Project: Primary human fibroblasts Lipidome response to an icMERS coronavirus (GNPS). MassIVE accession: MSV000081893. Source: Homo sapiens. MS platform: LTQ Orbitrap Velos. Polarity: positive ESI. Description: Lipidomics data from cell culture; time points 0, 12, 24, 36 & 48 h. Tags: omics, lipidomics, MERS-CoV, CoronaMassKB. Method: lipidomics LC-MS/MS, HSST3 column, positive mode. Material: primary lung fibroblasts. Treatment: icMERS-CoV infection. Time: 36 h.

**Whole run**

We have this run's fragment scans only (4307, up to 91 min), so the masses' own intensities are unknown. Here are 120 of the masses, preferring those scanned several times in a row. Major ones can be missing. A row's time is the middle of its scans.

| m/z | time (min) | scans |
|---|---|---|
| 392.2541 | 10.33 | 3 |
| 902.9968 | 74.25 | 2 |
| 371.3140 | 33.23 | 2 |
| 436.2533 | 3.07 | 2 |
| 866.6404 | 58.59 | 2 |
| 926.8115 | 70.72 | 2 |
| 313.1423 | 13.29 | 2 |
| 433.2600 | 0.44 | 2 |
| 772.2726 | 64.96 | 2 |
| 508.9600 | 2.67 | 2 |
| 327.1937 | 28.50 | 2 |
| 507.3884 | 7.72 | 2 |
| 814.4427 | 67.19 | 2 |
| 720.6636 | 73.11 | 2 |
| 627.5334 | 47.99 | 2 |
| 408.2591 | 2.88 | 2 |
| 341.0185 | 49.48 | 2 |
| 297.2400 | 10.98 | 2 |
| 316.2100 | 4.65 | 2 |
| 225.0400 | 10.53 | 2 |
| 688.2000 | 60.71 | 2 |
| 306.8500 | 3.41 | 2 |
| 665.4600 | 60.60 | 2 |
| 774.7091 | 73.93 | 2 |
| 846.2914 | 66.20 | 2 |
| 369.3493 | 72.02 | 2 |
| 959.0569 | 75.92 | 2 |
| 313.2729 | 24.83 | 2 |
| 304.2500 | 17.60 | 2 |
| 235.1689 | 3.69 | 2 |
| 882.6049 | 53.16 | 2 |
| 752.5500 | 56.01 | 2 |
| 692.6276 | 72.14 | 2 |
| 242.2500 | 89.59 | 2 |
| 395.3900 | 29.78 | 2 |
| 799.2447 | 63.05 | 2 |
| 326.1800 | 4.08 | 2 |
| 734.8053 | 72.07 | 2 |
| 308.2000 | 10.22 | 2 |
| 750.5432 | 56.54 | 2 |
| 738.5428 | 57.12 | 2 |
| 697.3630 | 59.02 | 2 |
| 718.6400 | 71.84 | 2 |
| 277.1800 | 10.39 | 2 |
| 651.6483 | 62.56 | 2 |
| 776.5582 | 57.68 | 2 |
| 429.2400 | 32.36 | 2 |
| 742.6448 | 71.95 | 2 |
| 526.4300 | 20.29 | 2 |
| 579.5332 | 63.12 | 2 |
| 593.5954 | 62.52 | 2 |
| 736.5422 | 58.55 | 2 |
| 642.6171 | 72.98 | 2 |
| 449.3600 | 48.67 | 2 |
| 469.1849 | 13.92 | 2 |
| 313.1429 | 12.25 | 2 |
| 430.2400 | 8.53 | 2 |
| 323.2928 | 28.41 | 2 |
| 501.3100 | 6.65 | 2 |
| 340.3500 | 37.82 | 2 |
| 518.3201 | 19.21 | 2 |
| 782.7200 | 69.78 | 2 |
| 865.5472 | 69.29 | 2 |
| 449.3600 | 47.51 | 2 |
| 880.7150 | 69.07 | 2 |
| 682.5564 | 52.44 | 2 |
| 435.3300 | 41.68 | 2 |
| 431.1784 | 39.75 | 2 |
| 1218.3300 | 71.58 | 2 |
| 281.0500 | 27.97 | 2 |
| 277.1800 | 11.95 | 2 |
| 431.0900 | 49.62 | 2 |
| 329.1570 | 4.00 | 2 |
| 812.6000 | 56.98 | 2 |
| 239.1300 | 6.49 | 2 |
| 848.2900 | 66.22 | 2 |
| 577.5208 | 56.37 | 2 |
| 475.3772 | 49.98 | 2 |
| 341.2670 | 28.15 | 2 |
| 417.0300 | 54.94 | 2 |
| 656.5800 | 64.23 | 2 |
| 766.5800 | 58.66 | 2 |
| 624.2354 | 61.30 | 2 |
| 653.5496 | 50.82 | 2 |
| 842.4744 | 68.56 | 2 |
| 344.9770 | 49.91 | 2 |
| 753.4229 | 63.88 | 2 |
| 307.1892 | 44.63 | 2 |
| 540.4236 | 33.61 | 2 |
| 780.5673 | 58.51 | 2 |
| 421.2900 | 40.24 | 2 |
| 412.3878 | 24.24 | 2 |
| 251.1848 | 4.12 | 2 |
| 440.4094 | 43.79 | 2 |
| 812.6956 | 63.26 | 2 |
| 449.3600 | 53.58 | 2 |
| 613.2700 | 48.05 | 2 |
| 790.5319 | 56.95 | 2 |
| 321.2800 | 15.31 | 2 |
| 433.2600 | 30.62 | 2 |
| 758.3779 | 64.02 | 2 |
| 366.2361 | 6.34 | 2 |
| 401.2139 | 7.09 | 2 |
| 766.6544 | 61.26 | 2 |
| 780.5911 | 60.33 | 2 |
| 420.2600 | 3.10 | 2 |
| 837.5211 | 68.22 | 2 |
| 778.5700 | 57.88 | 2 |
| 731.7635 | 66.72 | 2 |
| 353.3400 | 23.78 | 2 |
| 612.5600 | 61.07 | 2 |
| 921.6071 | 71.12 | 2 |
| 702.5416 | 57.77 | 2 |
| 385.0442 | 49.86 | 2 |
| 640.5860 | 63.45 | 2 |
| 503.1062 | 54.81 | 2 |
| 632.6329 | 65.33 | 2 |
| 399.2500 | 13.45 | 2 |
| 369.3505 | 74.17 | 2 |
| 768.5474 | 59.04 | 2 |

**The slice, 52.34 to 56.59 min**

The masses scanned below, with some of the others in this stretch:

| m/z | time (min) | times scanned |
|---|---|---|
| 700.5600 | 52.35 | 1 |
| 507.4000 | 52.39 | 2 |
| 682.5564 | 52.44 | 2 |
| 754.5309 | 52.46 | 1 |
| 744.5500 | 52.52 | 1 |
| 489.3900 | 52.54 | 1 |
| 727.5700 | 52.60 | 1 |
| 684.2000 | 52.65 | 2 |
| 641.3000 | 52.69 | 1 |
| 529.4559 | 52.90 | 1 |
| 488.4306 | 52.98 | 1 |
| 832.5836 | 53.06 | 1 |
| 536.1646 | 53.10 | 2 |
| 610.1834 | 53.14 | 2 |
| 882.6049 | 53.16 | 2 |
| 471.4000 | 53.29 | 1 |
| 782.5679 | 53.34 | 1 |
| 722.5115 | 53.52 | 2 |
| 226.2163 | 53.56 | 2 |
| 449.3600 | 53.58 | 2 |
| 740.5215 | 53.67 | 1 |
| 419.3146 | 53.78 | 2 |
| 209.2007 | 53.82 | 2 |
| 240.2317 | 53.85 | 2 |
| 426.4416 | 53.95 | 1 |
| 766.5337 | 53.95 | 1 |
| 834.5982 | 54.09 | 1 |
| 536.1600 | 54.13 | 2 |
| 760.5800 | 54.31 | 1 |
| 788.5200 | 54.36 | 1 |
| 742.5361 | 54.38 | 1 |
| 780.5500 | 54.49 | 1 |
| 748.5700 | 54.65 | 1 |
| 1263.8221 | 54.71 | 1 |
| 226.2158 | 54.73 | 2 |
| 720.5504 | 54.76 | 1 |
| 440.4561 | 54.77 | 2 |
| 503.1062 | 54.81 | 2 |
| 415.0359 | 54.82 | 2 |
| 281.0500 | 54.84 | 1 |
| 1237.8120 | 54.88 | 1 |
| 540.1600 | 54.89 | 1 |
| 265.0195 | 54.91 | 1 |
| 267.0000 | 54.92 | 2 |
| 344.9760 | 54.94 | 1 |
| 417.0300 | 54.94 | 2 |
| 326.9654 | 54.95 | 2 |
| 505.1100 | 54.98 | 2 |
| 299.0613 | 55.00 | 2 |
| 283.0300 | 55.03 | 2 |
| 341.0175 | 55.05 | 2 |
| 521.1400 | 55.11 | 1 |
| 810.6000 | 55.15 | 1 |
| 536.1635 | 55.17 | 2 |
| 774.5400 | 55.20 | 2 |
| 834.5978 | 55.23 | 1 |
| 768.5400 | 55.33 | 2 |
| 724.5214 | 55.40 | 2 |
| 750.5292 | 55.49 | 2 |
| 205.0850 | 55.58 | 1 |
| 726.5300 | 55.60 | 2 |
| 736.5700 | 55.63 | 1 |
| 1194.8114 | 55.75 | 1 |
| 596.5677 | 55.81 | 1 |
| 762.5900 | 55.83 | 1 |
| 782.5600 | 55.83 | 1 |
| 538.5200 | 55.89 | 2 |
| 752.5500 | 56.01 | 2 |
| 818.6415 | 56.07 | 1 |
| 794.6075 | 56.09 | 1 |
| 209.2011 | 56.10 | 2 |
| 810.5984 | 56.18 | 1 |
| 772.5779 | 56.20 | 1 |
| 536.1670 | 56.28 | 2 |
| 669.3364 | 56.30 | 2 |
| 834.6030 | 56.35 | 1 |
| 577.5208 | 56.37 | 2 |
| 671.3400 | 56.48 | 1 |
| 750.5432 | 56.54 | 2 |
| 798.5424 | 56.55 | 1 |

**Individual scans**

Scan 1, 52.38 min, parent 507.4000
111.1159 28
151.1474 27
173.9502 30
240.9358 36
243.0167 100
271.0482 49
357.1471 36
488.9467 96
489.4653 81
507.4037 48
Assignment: By mass alone: 111.1159 C8H15+.

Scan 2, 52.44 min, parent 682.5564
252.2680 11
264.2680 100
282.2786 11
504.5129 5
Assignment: Tentatively the lipid HexCer 34:1;O2 (C40H77NO8, [M+H-H2O]+). Confidence 0.50.
Peak formulas, by exact mass: 252.2680: C17H34N+ | 264.2680: C18H34N+ | 282.2786: C18H36NO+ | 504.5129: C34H66NO+

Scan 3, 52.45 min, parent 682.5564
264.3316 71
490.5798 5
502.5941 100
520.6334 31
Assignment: Composition C40H76NO7+; not identified further. This scan alone may not settle the call. Some main peaks are unassigned, so the spectrum may be mixed.

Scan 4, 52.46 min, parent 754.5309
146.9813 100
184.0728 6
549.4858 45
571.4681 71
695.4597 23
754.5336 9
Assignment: Neutral losses: C3H9N to 695.4597. Ranked ion formulas (unconfirmed): C40H78NNaO8P+ 0.21. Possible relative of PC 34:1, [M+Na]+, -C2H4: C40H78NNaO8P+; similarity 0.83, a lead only.

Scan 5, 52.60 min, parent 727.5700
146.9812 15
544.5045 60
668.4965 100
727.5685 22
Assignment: C39H81N2NaO6P+; most likely C39H81N2O6P as [M+Na]+. No structure assigned. Confidence 0.94. Class: Sphingolipids.
Peak formulas, by exact mass: 146.9812: C2H5NaO4P+ | 668.4965: C36H72NNaO6P+ (loss of C3H9N) | 727.5685: C39H81N2NaO6P+ precursor

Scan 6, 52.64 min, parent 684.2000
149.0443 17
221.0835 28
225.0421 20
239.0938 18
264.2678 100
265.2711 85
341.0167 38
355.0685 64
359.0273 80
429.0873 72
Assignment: Reads as siloxane background ion. Confidence 0.95.

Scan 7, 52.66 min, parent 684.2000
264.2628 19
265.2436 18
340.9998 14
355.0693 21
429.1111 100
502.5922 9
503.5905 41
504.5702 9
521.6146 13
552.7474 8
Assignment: Reads as siloxane background ion. This scan alone may not settle the call. Confidence 0.93.

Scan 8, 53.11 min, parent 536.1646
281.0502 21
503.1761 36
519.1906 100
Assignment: Reads as siloxane background ion. This scan alone may not settle the call. Confidence 0.93.

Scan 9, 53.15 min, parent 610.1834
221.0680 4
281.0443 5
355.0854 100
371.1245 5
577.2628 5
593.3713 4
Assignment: Reads as siloxane background ion. This scan alone may not settle the call. Confidence 0.93.

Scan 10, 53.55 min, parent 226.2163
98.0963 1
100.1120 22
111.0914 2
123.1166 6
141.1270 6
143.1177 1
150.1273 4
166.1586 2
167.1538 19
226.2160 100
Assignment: Tentative composition C14H28NO+. The call may need more than this one scan. Confidence 0.80.
Peak formulas, by exact mass: 98.0963: C6H12N+ | 100.1120: C6H14N+ | 123.1166: C9H15+ | 141.1270: C9H17O+ (loss of C5H11N) | 166.1586: C11H20N+ (loss of C3H8O) | 226.2160: C14H28NO+ precursor

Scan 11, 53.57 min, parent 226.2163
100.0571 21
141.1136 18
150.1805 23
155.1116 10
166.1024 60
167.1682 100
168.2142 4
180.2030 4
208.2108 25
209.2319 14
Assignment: Tentative composition C14H28NO+. Some main peaks are unassigned, so the spectrum may be mixed.

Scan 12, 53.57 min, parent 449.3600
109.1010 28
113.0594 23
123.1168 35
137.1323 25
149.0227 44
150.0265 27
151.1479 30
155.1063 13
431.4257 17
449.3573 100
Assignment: By mass alone: 151.1479 C11H19+, 137.1323 C10H17+, 123.1168 C9H15+, 109.1010 C8H13+.

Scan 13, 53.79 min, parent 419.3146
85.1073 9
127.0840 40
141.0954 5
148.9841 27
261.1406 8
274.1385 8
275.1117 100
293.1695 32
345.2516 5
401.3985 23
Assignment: Composition C26H43O4+; not identified further. This scan alone may not settle the call. Some main peaks are unassigned, so the spectrum may be mixed.

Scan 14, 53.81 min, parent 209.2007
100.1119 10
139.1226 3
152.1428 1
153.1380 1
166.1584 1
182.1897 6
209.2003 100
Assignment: C13H25N2+; most likely C13H24N2 as [M+H]+. No structure assigned. Confidence 0.82.
Peak formulas, by exact mass: 100.1119: C6H14N+ | 139.1226: C8H15N2+ (loss of C5H10) | 152.1428: C10H18N+ (loss of C3H7N) | 153.1380: C9H17N2+ (loss of C4H8) | 166.1584: C11H20N+ (loss of C2H5N) | 182.1897: C12H24N+ (loss of HCN) | 209.2003: C13H25N2+ precursor

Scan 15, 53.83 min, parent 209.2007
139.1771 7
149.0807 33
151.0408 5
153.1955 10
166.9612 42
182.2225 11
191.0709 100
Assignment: Composition C13H25N2+; not identified further. This scan alone may not settle the call. Some main peaks are unassigned, so the spectrum may be mixed.

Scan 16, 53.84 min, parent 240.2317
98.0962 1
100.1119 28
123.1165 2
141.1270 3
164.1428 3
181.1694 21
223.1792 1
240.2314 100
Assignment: Tentative composition C15H30NO+. Confidence 0.64.
Peak formulas, by exact mass: 98.0962: C6H12N+ | 100.1119: C6H14N+ | 123.1165: C9H15+ | 141.1270: C9H17O+ (loss of C6H13N) | 240.2314: C15H30NO+ precursor

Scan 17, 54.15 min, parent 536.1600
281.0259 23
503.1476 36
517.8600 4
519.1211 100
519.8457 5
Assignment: Reads as siloxane background ion. This scan alone may not settle the call. Confidence 0.93.

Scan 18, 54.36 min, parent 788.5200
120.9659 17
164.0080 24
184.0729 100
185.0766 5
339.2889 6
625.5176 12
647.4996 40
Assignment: Tentative composition C43H76NNaO8P+. Confidence 0.84.
Peak formulas, by exact mass: 164.0080: C2H8NNaO4P+

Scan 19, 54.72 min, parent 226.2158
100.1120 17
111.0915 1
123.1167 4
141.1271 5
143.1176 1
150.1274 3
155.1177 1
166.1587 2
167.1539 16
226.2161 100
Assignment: Tentative composition C14H28NO+. The call may need more than this one scan. Confidence 0.76.
Peak formulas, by exact mass: 100.1120: C6H14N+ | 123.1167: C9H15+ | 141.1271: C9H17O+ (loss of C5H11N) | 166.1587: C11H20N+ (loss of C3H8O) | 226.2161: C14H28NO+ precursor

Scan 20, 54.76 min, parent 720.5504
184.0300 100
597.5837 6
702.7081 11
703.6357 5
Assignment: Tentative composition C39H79NO8P+. Confidence 0.55.
Peak formulas, by exact mass: 597.5837: C38H77O4+

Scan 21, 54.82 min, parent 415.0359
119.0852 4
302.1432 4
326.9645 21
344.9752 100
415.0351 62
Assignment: Reads as inorganic or metal-containing ion. Confidence 0.80.

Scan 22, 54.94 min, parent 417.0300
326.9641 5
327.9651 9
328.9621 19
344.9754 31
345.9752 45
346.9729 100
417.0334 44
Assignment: Reads as inorganic or metal-containing ion. Confidence 0.80.

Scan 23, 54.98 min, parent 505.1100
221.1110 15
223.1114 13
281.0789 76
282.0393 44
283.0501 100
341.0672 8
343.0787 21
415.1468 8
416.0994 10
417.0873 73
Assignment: Reads as siloxane background ion. This scan alone may not settle the call. Confidence 0.93.

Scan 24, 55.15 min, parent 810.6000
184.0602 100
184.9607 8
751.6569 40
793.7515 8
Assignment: Tentatively the lipid PC 38:4 (C46H84NO8P, [M+H]+). Confidence 0.60.
Peak formulas, by exact mass: 184.0602: C8H10NO4+

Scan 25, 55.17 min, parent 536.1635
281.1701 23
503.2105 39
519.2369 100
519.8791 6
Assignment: Reads as siloxane background ion. This scan alone may not settle the call. Confidence 0.93.

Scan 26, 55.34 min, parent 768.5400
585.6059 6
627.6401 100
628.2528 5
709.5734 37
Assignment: Tentative composition C43H77NO8P+. What was isolated is the M+2 isotope of that ion.

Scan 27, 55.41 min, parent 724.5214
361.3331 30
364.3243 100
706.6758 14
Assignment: Composition C41H75NO7P+; not identified further. This scan alone may not settle the call. Confidence 0.97.

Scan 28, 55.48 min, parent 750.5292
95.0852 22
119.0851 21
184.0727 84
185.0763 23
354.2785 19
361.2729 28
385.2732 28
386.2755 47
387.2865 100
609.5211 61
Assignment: By mass alone: 119.0851 C9H11+, 95.0852 C7H11+.

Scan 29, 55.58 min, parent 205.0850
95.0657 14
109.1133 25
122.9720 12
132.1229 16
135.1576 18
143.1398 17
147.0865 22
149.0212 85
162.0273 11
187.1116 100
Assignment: Neutral losses: C4H8 to 149.0212.

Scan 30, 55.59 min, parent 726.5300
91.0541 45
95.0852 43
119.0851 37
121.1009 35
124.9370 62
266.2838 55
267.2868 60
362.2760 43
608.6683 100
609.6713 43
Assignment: By mass alone: 121.1009 C9H13+, 119.0851 C9H11+, 95.0852 C7H11+, 91.0541 C7H7+.

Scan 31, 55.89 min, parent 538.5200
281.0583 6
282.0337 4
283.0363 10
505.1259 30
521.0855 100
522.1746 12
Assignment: Tentative composition C34H68NO3+. This scan alone may not settle the call. Some main peaks are unassigned, so the spectrum may be mixed.

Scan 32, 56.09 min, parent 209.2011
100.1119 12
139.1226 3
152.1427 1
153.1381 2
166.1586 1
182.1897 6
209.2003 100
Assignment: C13H25N2+; most likely C13H24N2 as [M+H]+. No structure assigned. Confidence 0.82.
Peak formulas, by exact mass: 100.1119: C6H14N+ | 139.1226: C8H15N2+ (loss of C5H10) | 152.1427: C10H18N+ (loss of C3H7N) | 153.1381: C9H17N2+ (loss of C4H8) | 166.1586: C11H20N+ (loss of C2H5N) | 182.1897: C12H24N+ (loss of HCN) | 209.2003: C13H25N2+ precursor

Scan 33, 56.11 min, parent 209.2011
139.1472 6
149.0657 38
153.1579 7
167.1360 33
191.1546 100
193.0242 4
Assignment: Composition C13H25N2+; not identified further. This scan alone may not settle the call. Some main peaks are unassigned, so the spectrum may be mixed.

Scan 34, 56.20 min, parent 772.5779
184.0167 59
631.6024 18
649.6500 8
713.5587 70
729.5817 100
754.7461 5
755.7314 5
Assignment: C43H83NO8P+; most likely C43H82NO8P as [M+H]+. No structure assigned. This scan alone may not settle the call. Confidence 0.76.
Peak formulas, by exact mass: 184.0167: C7H7NO3P+ | 631.6024: C42H79O3+ | 729.5817: C42H82O7P+ (loss of HNCO)

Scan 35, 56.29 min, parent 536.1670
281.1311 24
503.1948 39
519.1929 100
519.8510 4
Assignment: Reads as siloxane background ion. This scan alone may not settle the call. Confidence 0.93.

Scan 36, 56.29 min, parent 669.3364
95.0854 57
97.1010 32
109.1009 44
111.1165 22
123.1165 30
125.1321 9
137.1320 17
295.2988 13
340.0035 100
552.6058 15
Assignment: By mass alone: 137.1320 C10H17+, 125.1321 C9H17+, 123.1165 C9H15+, 111.1165 C8H15+, 109.1009 C8H13+, 97.1010 C7H13+, 95.0854 C7H11+.

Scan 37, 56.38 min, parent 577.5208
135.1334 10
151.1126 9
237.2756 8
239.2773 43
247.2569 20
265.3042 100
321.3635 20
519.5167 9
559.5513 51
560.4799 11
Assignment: Composition C37H69O4+; not identified further. This scan alone may not settle the call.

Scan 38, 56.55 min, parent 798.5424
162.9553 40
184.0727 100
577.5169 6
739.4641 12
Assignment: C42H82KNO8P+; most likely C42H82NO8P as [M+K]+. No structure assigned. Confidence 0.88. Class: Glycerophospholipids.
Peak formulas, by exact mass: 162.9553: C2H5KO4P+ | 739.4641: C39H73KO8P+ (loss of C3H9N)

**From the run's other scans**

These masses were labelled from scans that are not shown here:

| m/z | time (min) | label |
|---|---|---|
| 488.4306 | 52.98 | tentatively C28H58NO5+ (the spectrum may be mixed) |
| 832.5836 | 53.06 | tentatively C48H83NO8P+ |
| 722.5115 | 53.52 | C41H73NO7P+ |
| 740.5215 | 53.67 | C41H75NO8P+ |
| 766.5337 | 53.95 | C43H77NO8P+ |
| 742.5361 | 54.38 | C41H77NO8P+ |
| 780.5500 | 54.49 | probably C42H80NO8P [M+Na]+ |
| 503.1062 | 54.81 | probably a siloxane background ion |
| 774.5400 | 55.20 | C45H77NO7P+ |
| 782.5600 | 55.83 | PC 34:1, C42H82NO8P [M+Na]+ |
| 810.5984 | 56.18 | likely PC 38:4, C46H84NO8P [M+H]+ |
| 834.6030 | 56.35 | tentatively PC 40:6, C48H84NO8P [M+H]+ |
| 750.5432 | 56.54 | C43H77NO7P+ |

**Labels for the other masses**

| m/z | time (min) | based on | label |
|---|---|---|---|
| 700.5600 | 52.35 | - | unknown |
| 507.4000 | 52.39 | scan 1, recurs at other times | unknown (perhaps background, or a peak's tail) |
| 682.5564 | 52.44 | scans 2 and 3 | tentatively HexCer 34:1;O2, C40H77NO8 [M+H-H2O]+ |
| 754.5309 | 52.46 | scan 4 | unknown |
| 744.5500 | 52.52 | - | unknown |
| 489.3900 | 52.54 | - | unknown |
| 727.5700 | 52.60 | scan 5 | probably C39H81N2O6P [M+Na]+ |
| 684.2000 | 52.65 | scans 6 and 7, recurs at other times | probably a siloxane background ion (perhaps background, or a peak's tail) |
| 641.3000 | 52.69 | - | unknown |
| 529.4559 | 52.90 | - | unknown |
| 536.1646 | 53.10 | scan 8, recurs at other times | probably a siloxane background ion (perhaps background, or a peak's tail) |
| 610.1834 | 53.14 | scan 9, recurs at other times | probably a siloxane background ion (perhaps background, or a peak's tail) |
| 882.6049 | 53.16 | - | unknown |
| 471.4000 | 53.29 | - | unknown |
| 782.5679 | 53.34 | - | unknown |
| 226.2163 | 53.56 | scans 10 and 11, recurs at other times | tentatively C14H28NO+ (perhaps background, or a peak's tail) |
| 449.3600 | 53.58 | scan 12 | unknown |
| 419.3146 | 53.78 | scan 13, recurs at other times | probably C26H43O4+ (the spectrum may be mixed) (perhaps background, or a peak's tail) |
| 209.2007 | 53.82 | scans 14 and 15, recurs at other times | probably C13H24N2 [M+H]+ (perhaps background, or a peak's tail) |
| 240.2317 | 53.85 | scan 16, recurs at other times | tentatively C15H30NO+ (perhaps background, or a peak's tail) |
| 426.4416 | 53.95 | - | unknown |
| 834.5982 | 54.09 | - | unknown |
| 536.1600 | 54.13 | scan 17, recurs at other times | probably a siloxane background ion (perhaps background, or a peak's tail) |
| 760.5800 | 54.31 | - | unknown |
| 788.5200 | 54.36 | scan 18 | tentatively C43H76NNaO8P+ |
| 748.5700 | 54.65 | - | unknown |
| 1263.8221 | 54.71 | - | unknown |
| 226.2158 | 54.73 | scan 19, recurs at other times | tentatively C14H28NO+ (perhaps background, or a peak's tail) |
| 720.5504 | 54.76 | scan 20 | tentatively C39H79NO8P+ |
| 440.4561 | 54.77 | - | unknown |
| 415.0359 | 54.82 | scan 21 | probably an inorganic or metal-containing ion |
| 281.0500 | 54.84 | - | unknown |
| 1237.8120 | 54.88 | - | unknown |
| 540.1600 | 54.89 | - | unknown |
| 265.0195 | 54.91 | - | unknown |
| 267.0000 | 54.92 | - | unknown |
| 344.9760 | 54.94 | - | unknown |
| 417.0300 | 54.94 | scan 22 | probably an inorganic or metal-containing ion |
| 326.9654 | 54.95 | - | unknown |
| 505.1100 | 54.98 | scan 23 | probably a siloxane background ion |
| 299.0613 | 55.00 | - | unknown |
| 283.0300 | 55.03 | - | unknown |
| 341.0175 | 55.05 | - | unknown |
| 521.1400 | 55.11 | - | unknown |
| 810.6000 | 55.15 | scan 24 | tentatively PC 38:4, C46H84NO8P [M+H]+ |
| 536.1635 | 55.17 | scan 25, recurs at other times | probably a siloxane background ion (perhaps background, or a peak's tail) |
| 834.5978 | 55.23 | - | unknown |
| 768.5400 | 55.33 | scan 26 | perhaps an isotope peak of C43H77NO8P+ |
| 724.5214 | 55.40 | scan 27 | probably C41H75NO7P+ |
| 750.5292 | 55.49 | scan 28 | unknown |
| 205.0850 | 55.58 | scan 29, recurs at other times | unknown (perhaps background, or a peak's tail) |
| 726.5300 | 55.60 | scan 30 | unknown |
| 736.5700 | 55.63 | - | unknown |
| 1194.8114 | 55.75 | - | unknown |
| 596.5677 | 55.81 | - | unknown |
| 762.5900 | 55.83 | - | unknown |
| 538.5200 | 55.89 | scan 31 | tentatively C34H68NO3+ (the spectrum may be mixed) |
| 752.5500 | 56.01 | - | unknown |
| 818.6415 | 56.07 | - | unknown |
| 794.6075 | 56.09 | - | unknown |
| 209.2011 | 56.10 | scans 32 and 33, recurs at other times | probably C13H24N2 [M+H]+ (perhaps background, or a peak's tail) |
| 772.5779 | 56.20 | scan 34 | probably C43H82NO8P [M+H]+ |
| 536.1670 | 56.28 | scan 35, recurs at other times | probably a siloxane background ion (perhaps background, or a peak's tail) |
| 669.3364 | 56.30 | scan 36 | unknown |
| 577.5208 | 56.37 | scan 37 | probably C37H69O4+ |
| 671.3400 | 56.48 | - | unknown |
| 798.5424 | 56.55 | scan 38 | probably C42H82NO8P [M+K]+ |